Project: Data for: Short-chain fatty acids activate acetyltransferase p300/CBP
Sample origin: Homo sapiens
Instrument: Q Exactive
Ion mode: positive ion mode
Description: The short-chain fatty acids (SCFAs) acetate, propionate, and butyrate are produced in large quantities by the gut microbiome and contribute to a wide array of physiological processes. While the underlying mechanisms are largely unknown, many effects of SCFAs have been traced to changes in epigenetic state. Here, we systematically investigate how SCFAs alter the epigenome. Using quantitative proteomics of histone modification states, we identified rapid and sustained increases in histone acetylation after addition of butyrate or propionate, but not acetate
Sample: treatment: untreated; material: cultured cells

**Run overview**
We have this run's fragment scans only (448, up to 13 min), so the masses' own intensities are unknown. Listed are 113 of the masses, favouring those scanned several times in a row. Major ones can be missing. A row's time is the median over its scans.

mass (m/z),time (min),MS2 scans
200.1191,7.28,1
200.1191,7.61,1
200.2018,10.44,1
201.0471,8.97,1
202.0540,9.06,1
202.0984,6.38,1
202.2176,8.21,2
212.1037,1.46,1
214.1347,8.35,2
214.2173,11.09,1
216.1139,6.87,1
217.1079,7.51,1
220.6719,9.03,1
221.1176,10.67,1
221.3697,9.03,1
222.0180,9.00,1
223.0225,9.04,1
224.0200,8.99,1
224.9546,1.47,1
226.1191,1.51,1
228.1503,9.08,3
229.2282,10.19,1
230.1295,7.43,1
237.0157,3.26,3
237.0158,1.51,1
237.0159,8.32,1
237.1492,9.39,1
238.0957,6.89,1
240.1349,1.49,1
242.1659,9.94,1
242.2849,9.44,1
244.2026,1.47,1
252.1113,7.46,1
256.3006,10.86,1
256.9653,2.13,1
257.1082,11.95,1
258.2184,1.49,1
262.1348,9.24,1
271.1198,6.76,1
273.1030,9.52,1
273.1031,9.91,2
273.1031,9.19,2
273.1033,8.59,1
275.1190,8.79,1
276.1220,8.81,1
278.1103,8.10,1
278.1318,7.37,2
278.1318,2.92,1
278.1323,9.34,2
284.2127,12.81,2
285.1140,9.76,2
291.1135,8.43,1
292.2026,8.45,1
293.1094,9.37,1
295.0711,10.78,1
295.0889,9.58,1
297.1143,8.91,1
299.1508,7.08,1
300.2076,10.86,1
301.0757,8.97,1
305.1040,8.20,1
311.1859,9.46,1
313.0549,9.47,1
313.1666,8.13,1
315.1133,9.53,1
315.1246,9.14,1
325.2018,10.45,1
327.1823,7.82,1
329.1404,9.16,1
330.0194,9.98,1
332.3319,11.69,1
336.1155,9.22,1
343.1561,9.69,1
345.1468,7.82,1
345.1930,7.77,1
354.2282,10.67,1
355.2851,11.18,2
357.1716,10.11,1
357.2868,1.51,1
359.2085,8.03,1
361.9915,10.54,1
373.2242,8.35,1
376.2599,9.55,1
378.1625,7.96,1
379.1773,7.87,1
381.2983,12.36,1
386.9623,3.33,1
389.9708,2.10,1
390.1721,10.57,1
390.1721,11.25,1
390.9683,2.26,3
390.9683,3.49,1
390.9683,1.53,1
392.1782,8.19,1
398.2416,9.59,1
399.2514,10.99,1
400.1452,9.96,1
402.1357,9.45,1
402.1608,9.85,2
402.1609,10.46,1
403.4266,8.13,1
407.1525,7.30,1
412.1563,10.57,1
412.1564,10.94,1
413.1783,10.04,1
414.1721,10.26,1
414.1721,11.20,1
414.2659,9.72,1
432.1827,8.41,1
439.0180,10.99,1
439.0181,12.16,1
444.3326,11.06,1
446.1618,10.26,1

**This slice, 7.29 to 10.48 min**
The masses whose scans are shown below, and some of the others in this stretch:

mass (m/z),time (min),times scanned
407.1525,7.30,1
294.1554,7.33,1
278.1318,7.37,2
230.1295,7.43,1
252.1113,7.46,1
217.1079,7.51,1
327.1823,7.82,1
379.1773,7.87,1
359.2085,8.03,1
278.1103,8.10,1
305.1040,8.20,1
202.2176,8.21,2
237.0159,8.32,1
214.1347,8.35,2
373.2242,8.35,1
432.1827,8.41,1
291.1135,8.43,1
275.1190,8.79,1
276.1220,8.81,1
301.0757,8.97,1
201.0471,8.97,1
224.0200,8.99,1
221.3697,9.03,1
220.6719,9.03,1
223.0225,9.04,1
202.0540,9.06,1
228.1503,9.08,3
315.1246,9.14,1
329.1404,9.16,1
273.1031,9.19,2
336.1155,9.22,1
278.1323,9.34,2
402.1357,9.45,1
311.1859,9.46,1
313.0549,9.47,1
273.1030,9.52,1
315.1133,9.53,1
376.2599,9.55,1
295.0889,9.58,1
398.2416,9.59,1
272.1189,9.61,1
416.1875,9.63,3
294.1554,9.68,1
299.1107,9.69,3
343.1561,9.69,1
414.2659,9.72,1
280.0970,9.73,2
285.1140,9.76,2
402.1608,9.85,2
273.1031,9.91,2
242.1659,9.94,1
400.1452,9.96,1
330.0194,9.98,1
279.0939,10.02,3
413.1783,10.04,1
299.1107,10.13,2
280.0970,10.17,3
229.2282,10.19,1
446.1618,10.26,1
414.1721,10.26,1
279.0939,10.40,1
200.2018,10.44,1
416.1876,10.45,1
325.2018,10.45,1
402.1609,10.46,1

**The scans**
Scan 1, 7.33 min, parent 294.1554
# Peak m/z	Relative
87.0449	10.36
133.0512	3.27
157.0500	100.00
[M+NH4]+ of C12H20O7; best candidate, uncertain: Triethyl citrate, CCOC(=O)CC(O)(CC(=O)OCC)C(=O)OCC.
Possible structures for C12H20O7 [M+NH4]+ (probability): Triethyl citrate, CCOC(=O)CC(O)(CC(=O)OCC)C(=O)OCC (54%); none of these (46%)
Peak assignments: 87.0449: C4H7O2+

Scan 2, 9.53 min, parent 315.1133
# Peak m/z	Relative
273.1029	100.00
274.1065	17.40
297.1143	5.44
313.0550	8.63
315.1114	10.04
Neutral losses: C2H2O to 273.1029. Formula candidates: C20H15N2O2+ 0.18.

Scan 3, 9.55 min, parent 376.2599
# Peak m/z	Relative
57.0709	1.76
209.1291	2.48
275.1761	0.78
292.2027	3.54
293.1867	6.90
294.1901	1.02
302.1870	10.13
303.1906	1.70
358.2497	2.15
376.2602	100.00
[M+H]+ of C21H33N3O3, probably CC(C)(C)C(=O)Nc1cc(NC(=O)C(C)(C)C)cc(NC(=O)C(C)(C)C)c1.
Possible structures for C21H33N3O3 [M+H]+ (probability): CC(C)(C)C(=O)Nc1cc(NC(=O)C(C)(C)C)cc(NC(=O)C(C)(C)C)c1 (76%); none of these (24%)
Peak assignments: 57.0709: C4H9+ (*C(C)(C)C); 209.1291: C11H17N2O2+; 275.1761: C16H23N2O2+ (*c1cc(NC(=O)C(C)(C)C)cc(NC(=O)C(C)(C)C)c1); 292.2027: C16H26N3O2+ (*Nc1cc(NC(=O)C(C)(C)C)cc(NC(=O)C(C)(C)C)c1); 293.1867: C16H25N2O3+; 302.1870: C17H24N3O2+; 358.2497: C21H32N3O2+; 376.2602: precursor

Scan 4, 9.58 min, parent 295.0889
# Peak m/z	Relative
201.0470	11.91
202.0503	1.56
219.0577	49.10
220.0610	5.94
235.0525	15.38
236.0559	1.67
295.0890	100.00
[M+H]+ of C18H15O2P, probably O=P(Oc1ccccc1)(c1ccccc1)c1ccccc1.
Possible structures for C18H15O2P [M+H]+ (probability): O=P(Oc1ccccc1)(c1ccccc1)c1ccccc1 (74%); none of these (26%)
Peak assignments: 219.0577: C12H12O2P+; 295.0890: precursor

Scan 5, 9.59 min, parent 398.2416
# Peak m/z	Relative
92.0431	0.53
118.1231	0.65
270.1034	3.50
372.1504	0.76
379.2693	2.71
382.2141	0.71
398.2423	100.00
Appears at about the same time as scan 3, and together they fit one molecule, C21H33N3O3, as [M+H]+ there and [M+Na]+ here. The ion is then C21H33N3NaO3+.

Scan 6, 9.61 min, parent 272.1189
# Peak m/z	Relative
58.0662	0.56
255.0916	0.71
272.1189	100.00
Best ion formula, uncertain: C18H14N3+.

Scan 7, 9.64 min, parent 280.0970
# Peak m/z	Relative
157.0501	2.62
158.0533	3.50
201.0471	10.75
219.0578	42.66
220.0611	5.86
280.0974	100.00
Best ion formula, uncertain: C18H16OP+. The selected precursor is its M+1 isotope peak.

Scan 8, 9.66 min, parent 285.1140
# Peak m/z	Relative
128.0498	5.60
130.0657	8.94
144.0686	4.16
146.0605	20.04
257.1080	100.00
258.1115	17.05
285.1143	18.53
Best ion formula, uncertain: C18H13N4+.

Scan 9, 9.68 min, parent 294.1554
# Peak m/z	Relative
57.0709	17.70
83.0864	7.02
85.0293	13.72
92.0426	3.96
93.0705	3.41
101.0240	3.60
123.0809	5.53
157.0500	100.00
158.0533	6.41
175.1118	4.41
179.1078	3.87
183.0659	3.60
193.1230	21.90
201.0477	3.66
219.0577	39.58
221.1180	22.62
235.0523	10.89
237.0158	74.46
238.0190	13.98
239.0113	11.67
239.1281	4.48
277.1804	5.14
Ion C12H24NO7+, likely [M+NH4]+ of C12H20O7; structure open. Much of the strong signal is not assigned to this ion.

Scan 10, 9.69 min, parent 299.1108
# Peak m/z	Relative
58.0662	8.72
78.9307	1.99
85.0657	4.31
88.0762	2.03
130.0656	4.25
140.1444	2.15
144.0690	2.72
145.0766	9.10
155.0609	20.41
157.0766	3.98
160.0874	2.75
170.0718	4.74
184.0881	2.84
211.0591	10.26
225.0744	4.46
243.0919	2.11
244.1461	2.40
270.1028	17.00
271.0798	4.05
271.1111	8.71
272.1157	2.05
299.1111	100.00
Ion formula C12H20NaO7+; adduct and structure open. This scan alone may not settle the call.

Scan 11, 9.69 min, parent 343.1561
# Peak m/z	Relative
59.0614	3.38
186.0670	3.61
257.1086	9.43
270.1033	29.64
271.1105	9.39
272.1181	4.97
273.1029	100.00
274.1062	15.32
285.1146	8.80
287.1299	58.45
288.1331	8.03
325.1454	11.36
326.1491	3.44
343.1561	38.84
Neutral losses: H2O to 325.1454. Formula candidates: C21H19N4O+ 0.61. If right, neutral C21H18N4O, [M+H]+. If C21H19N4O+: assigned ions: 325.1454 C21H17N4+, 287.1299 C18H15N4+, 285.1146 C18H13N4+, 273.1029 C18H13N2O+, 270.1033 C18H12N3+, 257.1086 C18H13N2+.

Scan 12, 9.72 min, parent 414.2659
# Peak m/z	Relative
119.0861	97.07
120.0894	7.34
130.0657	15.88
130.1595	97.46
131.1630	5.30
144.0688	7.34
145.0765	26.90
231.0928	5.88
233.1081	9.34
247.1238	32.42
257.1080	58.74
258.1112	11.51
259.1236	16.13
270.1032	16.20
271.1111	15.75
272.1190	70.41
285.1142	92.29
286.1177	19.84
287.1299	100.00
By mass alone: 145.0765 C9H9N2+, 130.1595 C8H20N+, 130.0657 C9H8N+, 119.0861 C9H11+.

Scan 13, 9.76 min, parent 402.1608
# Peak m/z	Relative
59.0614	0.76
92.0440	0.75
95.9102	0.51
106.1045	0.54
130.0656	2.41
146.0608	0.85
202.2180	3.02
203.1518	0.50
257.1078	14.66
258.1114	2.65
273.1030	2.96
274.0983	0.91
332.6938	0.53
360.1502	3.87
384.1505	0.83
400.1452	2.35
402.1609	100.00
Neutral losses: C2H2O to 360.1502. By mass alone: 130.0656 C9H8N+. Formula candidates: C27H20N3O+ 0.12.

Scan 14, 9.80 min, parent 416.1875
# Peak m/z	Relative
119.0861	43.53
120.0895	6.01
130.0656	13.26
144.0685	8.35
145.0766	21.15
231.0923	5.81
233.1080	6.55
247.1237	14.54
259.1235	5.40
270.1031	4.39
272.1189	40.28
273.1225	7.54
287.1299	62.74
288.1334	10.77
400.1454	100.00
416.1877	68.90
By mass alone: 145.0766 C9H9N2+, 130.0656 C9H8N+, 119.0861 C9H11+.

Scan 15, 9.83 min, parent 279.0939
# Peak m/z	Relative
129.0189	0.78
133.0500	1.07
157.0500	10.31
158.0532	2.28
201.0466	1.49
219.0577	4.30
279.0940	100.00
Best ion formula, uncertain: C18H16OP+.

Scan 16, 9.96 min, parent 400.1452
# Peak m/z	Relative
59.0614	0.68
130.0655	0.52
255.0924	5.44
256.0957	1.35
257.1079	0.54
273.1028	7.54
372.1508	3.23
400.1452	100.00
Neutral losses: CO to 372.1508. By mass alone: 130.0655 C9H8N+.

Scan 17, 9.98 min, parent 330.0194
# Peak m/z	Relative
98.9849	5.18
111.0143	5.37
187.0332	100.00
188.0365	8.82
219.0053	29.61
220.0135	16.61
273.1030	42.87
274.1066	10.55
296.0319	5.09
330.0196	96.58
Best ion formula, uncertain: C15H12N3S3+.
Peak assignments: 187.0332: C10H7N2S+; 219.0053: C10H7N2S2+; 220.0135: C10H8N2S2+•; 296.0319: C15H10N3S2+; 330.0196: precursor

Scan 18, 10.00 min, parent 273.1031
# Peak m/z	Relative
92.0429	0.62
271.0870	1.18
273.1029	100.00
Ion formula C18H13N2O+; adduct and structure open. This scan alone may not settle the call.

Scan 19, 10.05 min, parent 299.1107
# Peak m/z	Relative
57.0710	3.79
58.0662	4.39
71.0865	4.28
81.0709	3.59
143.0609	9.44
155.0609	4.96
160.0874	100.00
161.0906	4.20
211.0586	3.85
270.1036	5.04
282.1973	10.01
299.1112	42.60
[M+Na]+ of C12H20O7, probably Triethyl citrate, CCOC(=O)CC(O)(CC(=O)OCC)C(=O)OCC.
Possible structures for C12H20O7 [M+Na]+ (probability): Triethyl citrate, CCOC(=O)CC(O)(CC(=O)OCC)C(=O)OCC (84%); none of these (16%)
Peak assignments: 71.0865: C5H11+; 299.1112: precursor

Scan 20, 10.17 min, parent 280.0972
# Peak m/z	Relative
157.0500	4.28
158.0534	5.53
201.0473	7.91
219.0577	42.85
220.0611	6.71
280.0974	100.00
Best ion formula, uncertain: C18H16OP+. The selected precursor is its M+1 isotope peak.

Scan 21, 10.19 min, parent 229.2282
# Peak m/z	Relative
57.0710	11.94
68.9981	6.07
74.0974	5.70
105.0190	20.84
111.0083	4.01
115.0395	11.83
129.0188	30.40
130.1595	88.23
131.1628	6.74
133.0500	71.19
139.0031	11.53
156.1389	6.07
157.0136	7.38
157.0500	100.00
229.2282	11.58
Ion C13H29N2O+, likely [M+H]+ of C13H28N2O; structure open. Much of the strong signal is not assigned to this ion.

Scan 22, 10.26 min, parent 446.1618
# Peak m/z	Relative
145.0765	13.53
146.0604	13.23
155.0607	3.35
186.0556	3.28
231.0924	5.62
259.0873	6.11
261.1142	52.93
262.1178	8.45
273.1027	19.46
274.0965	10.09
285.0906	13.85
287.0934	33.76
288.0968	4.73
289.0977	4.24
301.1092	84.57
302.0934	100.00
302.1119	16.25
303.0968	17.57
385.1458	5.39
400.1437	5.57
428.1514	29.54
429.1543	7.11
Neutral losses: H2O to 428.1514. By mass alone: 145.0765 C9H9N2+. Formula candidates: C19H24N7O4S+ 0.30.

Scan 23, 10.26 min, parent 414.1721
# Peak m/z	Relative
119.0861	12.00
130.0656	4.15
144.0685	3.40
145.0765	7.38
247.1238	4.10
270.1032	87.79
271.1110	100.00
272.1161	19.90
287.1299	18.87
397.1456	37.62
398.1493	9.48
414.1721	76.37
Neutral losses: NH3 to 397.1456. Formula candidates: C24H26ClN3Na+ 0.69. If right, neutral C24H26ClN3, [M+Na]+. If C24H26ClN3Na+: peaks explained: 397.1456 C24H23ClN2Na+, 287.1299 C15H21ClN2Na+, 145.0765 C9H9N2+, 130.0656 C9H8N+, 119.0861 C9H11+.

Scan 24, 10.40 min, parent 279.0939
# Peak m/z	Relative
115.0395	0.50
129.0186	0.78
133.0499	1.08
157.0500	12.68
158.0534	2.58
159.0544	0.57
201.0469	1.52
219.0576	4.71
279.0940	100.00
Best ion formula, uncertain: C18H16OP+.

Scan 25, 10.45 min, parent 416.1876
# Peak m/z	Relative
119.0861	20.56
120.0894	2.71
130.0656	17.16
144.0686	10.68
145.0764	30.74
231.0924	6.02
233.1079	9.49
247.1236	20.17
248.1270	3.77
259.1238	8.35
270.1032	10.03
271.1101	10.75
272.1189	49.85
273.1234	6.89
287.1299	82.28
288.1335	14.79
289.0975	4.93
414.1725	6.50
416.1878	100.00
By mass alone: 145.0764 C9H9N2+, 130.0656 C9H8N+, 119.0861 C9H11+.

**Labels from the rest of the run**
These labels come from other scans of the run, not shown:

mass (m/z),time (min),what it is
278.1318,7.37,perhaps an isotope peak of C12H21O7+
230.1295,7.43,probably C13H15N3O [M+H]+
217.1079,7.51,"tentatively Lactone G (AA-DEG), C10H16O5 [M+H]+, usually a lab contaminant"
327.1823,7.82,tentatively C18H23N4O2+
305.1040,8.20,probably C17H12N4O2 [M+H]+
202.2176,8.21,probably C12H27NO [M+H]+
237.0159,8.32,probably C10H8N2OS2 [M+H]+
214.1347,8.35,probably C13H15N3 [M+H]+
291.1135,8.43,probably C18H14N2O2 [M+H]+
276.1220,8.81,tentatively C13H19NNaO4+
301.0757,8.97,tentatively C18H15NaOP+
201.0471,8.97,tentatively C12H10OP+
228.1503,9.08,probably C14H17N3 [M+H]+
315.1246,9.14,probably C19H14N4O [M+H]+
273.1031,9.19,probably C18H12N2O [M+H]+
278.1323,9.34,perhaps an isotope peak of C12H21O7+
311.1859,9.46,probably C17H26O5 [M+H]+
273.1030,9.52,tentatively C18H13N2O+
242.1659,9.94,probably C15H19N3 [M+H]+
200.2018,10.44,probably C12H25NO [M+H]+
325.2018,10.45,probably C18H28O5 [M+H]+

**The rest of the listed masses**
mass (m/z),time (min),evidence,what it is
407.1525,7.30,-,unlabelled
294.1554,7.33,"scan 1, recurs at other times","tentatively Triethyl citrate, C12H20O7 [M+NH4]+, usually a lab contaminant (perhaps background, or a peak's tail)"
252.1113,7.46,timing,probably [M+Na]+ of the molecule that gives 230.1295 (C13H15N3O)
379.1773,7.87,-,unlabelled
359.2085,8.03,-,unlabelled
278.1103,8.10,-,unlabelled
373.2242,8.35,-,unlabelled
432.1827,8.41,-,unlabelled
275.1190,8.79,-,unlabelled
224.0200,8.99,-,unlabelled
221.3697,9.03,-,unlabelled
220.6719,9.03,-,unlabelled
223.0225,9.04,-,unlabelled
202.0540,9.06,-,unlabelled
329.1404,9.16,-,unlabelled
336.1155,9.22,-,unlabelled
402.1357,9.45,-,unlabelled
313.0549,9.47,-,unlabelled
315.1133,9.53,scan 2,unlabelled
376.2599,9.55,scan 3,"likely CC(C)(C)C(=O)Nc1cc(NC(=O)C(C)(C)C)cc(NC(=O)C(C)(C)C)c1, C21H33N3O3 [M+H]+, usually a lab contaminant"
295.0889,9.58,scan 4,"likely O=P(Oc1ccccc1)(c1ccccc1)c1ccccc1, C18H15O2P [M+H]+, usually a lab contaminant"
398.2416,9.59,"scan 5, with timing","probably [M+Na]+ of the molecule that gives 376.2599 (C21H33N3O3), usually a lab contaminant"
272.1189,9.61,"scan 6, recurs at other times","tentatively C18H14N3+ (perhaps background, or a peak's tail)"
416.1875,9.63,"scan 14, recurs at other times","unlabelled (perhaps background, or a peak's tail)"
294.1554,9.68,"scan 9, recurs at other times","probably C12H20O7 [M+NH4]+ (the spectrum may be mixed) (perhaps background, or a peak's tail)"
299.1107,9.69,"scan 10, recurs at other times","probably C12H20NaO7+ (perhaps background, or a peak's tail)"
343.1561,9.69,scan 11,unlabelled
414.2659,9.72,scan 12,unlabelled
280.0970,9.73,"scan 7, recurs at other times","perhaps an isotope peak of C18H16OP+ (perhaps background, or a peak's tail)"
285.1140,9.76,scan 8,tentatively C18H13N4+
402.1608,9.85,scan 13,unlabelled
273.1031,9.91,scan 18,probably C18H13N2O+
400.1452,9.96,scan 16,unlabelled
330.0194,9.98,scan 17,tentatively C15H12N3S3+
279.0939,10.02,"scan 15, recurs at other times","tentatively C18H16OP+ (perhaps background, or a peak's tail)"
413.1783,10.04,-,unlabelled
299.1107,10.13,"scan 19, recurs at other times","likely Triethyl citrate, C12H20O7 [M+Na]+, usually a lab contaminant (perhaps background, or a peak's tail)"
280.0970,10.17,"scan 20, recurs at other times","perhaps an isotope peak of C18H16OP+ (perhaps background, or a peak's tail)"
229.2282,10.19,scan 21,probably C13H28N2O [M+H]+ (the spectrum may be mixed)
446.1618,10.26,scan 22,unlabelled
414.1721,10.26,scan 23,unlabelled
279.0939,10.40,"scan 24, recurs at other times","tentatively C18H16OP+ (perhaps background, or a peak's tail)"
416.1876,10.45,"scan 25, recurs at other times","unlabelled (perhaps background, or a peak's tail)"
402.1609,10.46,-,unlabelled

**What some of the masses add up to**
- At 7.43 min, 2 masses probably come from one molecule, C13H15N3O: 230.1295 [M+H]+ and 252.1113 [M+Na]+.
- At 9.55 min, 2 masses probably come from one molecule, likely CC(C)(C)C(=O)Nc1cc(NC(=O)C(C)(C)C)cc(NC(=O)C(C)(C)C)c1 (C21H33N3O3), usually a lab contaminant: 376.2599 [M+H]+ and 398.2416 [M+Na]+.